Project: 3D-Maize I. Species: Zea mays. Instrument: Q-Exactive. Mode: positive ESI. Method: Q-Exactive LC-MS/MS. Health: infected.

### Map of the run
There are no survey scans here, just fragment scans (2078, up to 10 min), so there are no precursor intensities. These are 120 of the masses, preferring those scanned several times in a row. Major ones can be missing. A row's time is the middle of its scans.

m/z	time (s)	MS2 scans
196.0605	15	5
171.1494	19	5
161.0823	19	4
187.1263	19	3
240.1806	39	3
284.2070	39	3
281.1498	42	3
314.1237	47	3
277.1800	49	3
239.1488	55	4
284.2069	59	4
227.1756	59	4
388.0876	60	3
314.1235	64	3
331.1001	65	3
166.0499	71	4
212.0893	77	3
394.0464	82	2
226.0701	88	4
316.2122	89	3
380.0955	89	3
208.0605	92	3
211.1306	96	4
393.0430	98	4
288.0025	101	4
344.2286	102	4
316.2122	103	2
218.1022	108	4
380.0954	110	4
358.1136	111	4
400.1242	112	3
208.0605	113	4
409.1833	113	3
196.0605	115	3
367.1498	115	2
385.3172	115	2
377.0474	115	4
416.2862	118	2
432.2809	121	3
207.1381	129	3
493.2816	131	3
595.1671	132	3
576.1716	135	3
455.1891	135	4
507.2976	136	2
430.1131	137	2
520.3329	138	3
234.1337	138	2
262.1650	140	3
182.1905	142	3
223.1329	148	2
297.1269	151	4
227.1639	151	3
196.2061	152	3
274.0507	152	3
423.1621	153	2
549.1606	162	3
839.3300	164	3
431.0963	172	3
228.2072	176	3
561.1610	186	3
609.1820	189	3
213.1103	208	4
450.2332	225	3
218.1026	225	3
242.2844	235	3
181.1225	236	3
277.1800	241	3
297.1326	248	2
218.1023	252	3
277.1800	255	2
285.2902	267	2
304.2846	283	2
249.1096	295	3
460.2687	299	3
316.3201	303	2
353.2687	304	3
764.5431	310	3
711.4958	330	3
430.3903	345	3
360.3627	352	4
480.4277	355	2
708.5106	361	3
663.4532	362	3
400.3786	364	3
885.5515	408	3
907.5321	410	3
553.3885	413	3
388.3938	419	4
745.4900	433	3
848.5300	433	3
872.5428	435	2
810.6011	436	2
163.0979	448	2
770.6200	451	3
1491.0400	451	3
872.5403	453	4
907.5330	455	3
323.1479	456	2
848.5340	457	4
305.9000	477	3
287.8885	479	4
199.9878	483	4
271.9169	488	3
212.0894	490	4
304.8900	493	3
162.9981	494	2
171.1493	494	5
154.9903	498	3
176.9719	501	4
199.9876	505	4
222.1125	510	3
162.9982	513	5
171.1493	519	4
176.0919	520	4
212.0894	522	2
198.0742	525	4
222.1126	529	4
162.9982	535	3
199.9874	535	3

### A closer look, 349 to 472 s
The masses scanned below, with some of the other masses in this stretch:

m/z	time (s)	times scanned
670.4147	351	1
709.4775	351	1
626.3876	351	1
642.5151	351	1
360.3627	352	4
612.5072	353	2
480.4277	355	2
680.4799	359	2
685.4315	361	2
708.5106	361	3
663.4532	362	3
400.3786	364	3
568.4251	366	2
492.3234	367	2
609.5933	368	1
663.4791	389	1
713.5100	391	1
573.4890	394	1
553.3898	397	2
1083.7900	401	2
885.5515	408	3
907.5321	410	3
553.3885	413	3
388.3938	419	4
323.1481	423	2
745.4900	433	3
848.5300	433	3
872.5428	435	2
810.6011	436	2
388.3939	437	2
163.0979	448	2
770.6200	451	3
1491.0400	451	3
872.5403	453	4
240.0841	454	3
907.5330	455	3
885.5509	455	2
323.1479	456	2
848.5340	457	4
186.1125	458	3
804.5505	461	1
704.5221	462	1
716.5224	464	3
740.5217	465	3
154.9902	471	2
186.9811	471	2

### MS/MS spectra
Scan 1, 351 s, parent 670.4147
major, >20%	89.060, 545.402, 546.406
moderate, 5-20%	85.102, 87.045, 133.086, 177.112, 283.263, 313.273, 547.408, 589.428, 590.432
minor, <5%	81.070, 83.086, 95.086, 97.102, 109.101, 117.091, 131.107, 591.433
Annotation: Low-mass fragments fit 89.060 C4H9O2+, 87.045 C4H7O2+, 85.102 C6H13+. Commonly read as 89.060 (polyethylene glycol unit), though other structures fit.

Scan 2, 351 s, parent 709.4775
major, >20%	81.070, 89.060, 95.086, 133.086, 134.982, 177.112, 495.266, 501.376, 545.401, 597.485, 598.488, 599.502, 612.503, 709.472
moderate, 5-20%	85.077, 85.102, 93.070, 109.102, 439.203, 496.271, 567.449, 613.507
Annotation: Ion formula probably C38H71NaO8P+. This scan alone may not settle the call. Confidence 0.79.
Possible structures for C38H71O8P [M+Na]+ (probability): CCCCCC=CCC=CCCCCCCCC(=O)OC(COC(=O)CCCCCCCCCCCCCCC)COP(=O)(O)OC, p=7%; CCCC=CCC=CCCCCCCCC(=O)OC(COC(=O)CCCCCCCCCCCCCCCCC)COP(=O)(O)OC, p=4%; CCCCCCC=CCC=CCCCCCCCC(=O)OC(COC(=O)CCCCCCCCCCCCCC)COP(=O)(O)OC, p=3%; something else, p=86%
Annotated peaks: 81.070 C6H9+; 85.102 C6H13+; 93.070 C7H9+; 95.086 C7H11+; 109.102 C8H13+; 134.982 CH5NaO4P+; 599.502 C37H68NaO4+; 709.472 C38H71NaO8P+ (precursor)

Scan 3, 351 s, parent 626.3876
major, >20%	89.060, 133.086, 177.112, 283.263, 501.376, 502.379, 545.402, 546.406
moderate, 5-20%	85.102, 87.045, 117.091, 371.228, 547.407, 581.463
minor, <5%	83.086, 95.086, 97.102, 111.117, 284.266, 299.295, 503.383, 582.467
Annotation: Low-mass fragments fit 89.060 C4H9O2+, 87.045 C4H7O2+, 85.102 C6H13+. Commonly read as 89.060 (polyethylene glycol unit), though other structures fit.

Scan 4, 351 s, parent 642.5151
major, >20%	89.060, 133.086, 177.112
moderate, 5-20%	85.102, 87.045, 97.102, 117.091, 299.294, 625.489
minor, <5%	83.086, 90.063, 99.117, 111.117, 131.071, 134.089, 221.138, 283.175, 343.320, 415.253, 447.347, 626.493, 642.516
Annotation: [M+NH4]+ of C33H68O10; a weak lead is CCCCCCCCCCCCCCCOCCOCCOCCOCCOCCOCCOCCOCCOCCO or something close to it. Confidence 0.52. Likely class: Organooxygen compounds.
Annotated peaks: 83.086 C6H11+; 85.102 C6H13+; 87.045 C4H7O2+; 89.060 C4H9O2+; 97.102 C7H13+; 117.091 C6H13O2+; 133.086 C6H13O3+; 177.112 C8H17O4+; 299.294 C19H39O2+; 415.253 C18H39O10+; 625.489 C33H69O10+; 642.516 C33H72NO10+ (precursor)

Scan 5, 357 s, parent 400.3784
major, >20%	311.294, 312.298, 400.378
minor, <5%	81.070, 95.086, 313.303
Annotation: [M]+ of C24H50NO3; a weak lead is 2-hydroxyethyl-dimethyl-(2-octadecanoyloxyethyl)azanium, CCCCCCCCCCCCCCCCCC(=O)OCC[N+](C)(C)CCO or something close to it. Confidence 0.59.
Annotated peaks: 311.294 C20H39O2+; 400.378 C24H50NO3+ (precursor)

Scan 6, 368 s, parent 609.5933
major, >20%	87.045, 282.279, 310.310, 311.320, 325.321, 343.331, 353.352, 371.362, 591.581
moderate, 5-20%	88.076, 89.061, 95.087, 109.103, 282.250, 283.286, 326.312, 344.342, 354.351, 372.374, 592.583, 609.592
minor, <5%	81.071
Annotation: Ion C38H77N2O3+, likely [M+H]+ of C38H76N2O3; structure open. Confidence 0.89. Likely class: Fatty Acyls.
Possible structures for C38H76N2O3 [M+H]+ (probability): CCCCCCCCCCCCCCCCCC(=O)NCCN(CCO)C(=O)CCCCCCCCCCCCCCC (in silico), p=14%; 12-hydroxy-N-[2-(octadecanoylamino)ethyl]octadecanamide, CCCCCCCCCCCCCCCCCC(=O)NCCNC(=O)CCCCCCCCCCC(O)CCCCCC, p=3%; something else, p=83%
Annotated peaks: 87.045 C4H7O2+; 88.076 C4H10NO+; 282.279 C18H36NO+; 310.310 C20H40NO+; 325.321 C20H41N2O+; 343.331 C20H43N2O2+; 353.352 C22H45N2O+; 591.581 C38H75N2O2+; 609.592 C38H77N2O3+ (precursor)

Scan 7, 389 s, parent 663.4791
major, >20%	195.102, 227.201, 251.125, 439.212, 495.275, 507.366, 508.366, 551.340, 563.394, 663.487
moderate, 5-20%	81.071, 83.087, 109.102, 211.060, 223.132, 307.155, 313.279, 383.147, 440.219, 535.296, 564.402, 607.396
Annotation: Low-mass fragments fit 109.102 C8H13+, 83.087 C6H11+, 81.071 C6H9+.

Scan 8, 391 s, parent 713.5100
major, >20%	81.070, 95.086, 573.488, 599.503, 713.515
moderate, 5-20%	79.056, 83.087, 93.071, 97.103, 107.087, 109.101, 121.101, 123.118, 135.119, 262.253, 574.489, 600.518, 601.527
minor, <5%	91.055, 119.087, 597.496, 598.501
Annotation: Low-mass fragments fit 121.101 C9H13+, 109.101 C8H13+, 95.086 C7H11+, 93.071 C7H9+, 81.070 C6H9+.

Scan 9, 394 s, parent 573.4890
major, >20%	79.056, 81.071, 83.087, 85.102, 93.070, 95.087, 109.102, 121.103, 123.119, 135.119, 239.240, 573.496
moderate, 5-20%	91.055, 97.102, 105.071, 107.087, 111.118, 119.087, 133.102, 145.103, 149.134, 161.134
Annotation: Low-mass fragments fit 133.102 C10H13+, 119.087 C9H11+, 111.118 C8H15+, 109.102 C8H13+, 105.071 C8H9+, 93.070 C7H9+, 91.055 C7H7+, 85.102 C6H13+, 81.071 C6H9+. Commonly read as 91.055 (benzyl or tropylium), though other structures fit.

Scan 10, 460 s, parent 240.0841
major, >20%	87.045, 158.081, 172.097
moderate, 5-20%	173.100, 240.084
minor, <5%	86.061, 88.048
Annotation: Ion C9H15NNaO5+, likely [M+Na]+ of C9H15NO5; structure open. Confidence 0.90. Likely class: Carboxylic acids and derivatives. Another ion of the same compound would help confirm this.
Annotated peaks: 86.061 C4H8NO+; 87.045 C4H7O2+; 158.081 C7H12NO3+; 172.097 C8H14NO3+; 240.084 C9H15NNaO5+ (precursor)

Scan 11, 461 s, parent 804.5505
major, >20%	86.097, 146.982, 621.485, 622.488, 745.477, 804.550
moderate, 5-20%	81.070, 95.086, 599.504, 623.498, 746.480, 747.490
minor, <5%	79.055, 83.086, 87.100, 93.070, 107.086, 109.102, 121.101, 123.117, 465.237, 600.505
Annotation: Composition C44H80NNaO8P+; not identified further. Confidence 1.00. Likely class: Glycerophospholipids.
Annotated peaks: 81.070 C6H9+; 86.097 C5H12N+; 93.070 C7H9+; 95.086 C7H11+; 109.102 C8H13+; 146.982 C2H5NaO4P+; 745.477 C41H71NaO8P+; 804.550 C44H80NNaO8P+ (precursor)

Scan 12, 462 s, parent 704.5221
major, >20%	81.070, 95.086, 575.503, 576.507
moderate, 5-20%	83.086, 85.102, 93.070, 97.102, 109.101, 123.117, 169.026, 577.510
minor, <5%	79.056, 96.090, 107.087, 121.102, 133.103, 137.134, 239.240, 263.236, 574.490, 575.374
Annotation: Composition C38H75NO8P+; not identified further. Confidence 0.97. Likely class: Glycerophospholipids.
Annotated peaks: 81.070 C6H9+; 83.086 C6H11+; 85.102 C6H13+; 93.070 C7H9+; 95.086 C7H11+; 97.102 C7H13+; 109.101 C8H13+; 121.102 C9H13+; 123.117 C9H15+; 169.026 C4H10O5P+; 263.236 C18H31O+; 575.503 C37H67O4+

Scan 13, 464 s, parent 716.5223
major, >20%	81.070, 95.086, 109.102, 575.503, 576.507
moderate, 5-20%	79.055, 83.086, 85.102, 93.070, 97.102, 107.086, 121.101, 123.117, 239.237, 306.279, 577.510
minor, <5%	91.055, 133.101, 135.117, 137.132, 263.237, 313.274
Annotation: Level 3: PE 34:2 | C39H74NO8P | [M+H]+.
Annotated peaks: 79.055 C6H7+; 81.070 C6H9+; 83.086 C6H11+; 85.102 C6H13+; 93.070 C7H9+; 95.086 C7H11+; 97.102 C7H13+; 107.086 C8H11+; 109.102 C8H13+; 121.101 C9H13+; 123.117 C9H15+; 133.101 C10H13+; 135.117 C10H15+; 137.132 C10H17+; 239.237 C16H31O+; 263.237 C18H31O+; 306.279 C20H36NO+; 575.503 C37H67O4+

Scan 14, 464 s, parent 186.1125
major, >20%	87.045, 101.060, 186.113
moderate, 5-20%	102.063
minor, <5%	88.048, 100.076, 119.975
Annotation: Composition C9H16NO3+; not identified further. Confidence 0.99.
Annotated peaks: 87.045 C4H7O2+; 100.076 C5H10NO+; 101.060 C5H9O2+; 186.113 C9H16NO3+ (precursor)

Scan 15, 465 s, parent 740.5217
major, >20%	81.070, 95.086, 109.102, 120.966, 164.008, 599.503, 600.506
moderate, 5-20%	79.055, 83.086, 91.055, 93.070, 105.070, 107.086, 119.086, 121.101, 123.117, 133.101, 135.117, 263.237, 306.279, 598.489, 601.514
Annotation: [M+H]+ of PE 36:4, C41H74NO8P (rule-based lipid annotation).
Annotated peaks: 79.055 C6H7+; 81.070 C6H9+; 83.086 C6H11+; 91.055 C7H7+; 93.070 C7H9+; 95.086 C7H11+; 105.070 C8H9+; 107.086 C8H11+; 109.102 C8H13+; 119.086 C9H11+; 121.101 C9H13+; 123.117 C9H15+; 133.101 C10H13+; 135.117 C10H15+; 263.237 C18H31O+; 306.279 C20H36NO+; 599.503 C39H67O4+

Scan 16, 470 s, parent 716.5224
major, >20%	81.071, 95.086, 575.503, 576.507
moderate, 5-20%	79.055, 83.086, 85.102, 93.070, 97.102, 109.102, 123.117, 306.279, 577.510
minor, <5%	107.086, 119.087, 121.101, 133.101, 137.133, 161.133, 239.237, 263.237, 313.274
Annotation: Fragments are those of a phosphatidylethanolamine. Mass fits PE 34:2, C39H74NO8P, as [M+H]+.
Annotated peaks: 79.055 C6H7+; 81.071 C6H9+; 83.086 C6H11+; 85.102 C6H13+; 93.070 C7H9+; 95.086 C7H11+; 97.102 C7H13+; 107.086 C8H11+; 109.102 C8H13+; 121.101 C9H13+; 123.117 C9H15+; 239.237 C16H31O+; 263.237 C18H31O+; 306.279 C20H36NO+; 575.503 C37H67O4+

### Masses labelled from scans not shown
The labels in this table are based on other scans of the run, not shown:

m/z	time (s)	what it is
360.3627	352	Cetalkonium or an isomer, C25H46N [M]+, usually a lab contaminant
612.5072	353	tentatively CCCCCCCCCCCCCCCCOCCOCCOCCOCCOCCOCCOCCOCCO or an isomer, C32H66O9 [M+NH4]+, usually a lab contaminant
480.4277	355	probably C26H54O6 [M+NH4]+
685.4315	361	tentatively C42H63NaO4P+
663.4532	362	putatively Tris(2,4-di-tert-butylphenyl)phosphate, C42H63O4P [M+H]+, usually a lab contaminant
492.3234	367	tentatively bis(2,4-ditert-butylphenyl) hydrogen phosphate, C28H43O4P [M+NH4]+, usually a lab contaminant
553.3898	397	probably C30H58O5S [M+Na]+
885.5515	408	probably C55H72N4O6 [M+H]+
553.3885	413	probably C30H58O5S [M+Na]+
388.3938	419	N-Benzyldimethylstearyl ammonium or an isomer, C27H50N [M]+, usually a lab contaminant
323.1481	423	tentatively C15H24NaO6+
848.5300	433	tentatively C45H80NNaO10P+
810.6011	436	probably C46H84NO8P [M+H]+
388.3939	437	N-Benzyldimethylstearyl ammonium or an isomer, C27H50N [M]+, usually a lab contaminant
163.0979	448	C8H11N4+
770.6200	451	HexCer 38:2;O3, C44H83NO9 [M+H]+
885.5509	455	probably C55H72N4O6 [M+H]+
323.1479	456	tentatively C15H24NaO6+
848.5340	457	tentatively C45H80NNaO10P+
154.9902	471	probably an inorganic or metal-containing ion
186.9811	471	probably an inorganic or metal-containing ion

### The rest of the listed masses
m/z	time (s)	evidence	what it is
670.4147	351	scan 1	not assigned
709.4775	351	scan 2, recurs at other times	tentatively C38H71NaO8P+ (perhaps background, or a peak's tail)
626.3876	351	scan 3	not assigned
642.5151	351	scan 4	tentatively CCCCCCCCCCCCCCCOCCOCCOCCOCCOCCOCCOCCOCCOCCO or an isomer, C33H68O10 [M+NH4]+, usually a lab contaminant
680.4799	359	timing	probably [M+NH4]+ of the molecule that gives 663.4532 (putatively Tris(2,4-di-tert-butylphenyl)phosphate), usually a lab contaminant
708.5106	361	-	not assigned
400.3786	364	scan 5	tentatively 2-hydroxyethyl-dimethyl-(2-octadecanoyloxyethyl)azanium or an isomer, C24H50NO3 [M]+, usually a lab contaminant
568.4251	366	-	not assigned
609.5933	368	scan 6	probably C38H76N2O3 [M+H]+
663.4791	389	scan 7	not assigned
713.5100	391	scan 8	not assigned
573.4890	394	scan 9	not assigned
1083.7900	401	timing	probably [2M+Na]+ of the molecule that gives 553.3898 (C30H58O5S)
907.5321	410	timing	probably [M+Na]+ of the molecule that gives 885.5515 (C55H72N4O6)
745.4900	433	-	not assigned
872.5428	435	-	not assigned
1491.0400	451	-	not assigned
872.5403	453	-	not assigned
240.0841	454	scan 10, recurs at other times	probably C9H15NO5 [M+Na]+ (perhaps background, or a peak's tail)
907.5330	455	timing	probably [M+Na]+ of the molecule that gives 885.5509 (C55H72N4O6)
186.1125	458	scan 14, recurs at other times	C9H16NO3+ (perhaps background, or a peak's tail)
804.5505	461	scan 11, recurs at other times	C44H80NNaO8P+ (perhaps background, or a peak's tail)
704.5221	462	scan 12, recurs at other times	C38H75NO8P+ (perhaps background, or a peak's tail)
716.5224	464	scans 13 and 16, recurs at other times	PE 34:2, C39H74NO8P [M+H]+ (perhaps background, or a peak's tail)
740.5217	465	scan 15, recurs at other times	PE 36:4, C41H74NO8P [M+H]+ (perhaps background, or a peak's tail)

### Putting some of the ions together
- At 362 s, 2 masses probably come from one molecule, putatively Tris(2,4-di-tert-butylphenyl)phosphate (C42H63O4P), usually a lab contaminant: 663.4532 [M+H]+ and 680.4799 [M+NH4]+.
- At 397 s, 2 masses probably come from one molecule, C30H58O5S: 553.3898 [M+Na]+ and 1083.7900 [2M+Na]+.
- At 408 s, 2 masses probably come from one molecule, C55H72N4O6: 885.5515 [M+H]+ and 907.5321 [M+Na]+.
- At 455 s, 2 masses probably come from one molecule, C55H72N4O6: 885.5509 [M+H]+ and 907.5330 [M+Na]+.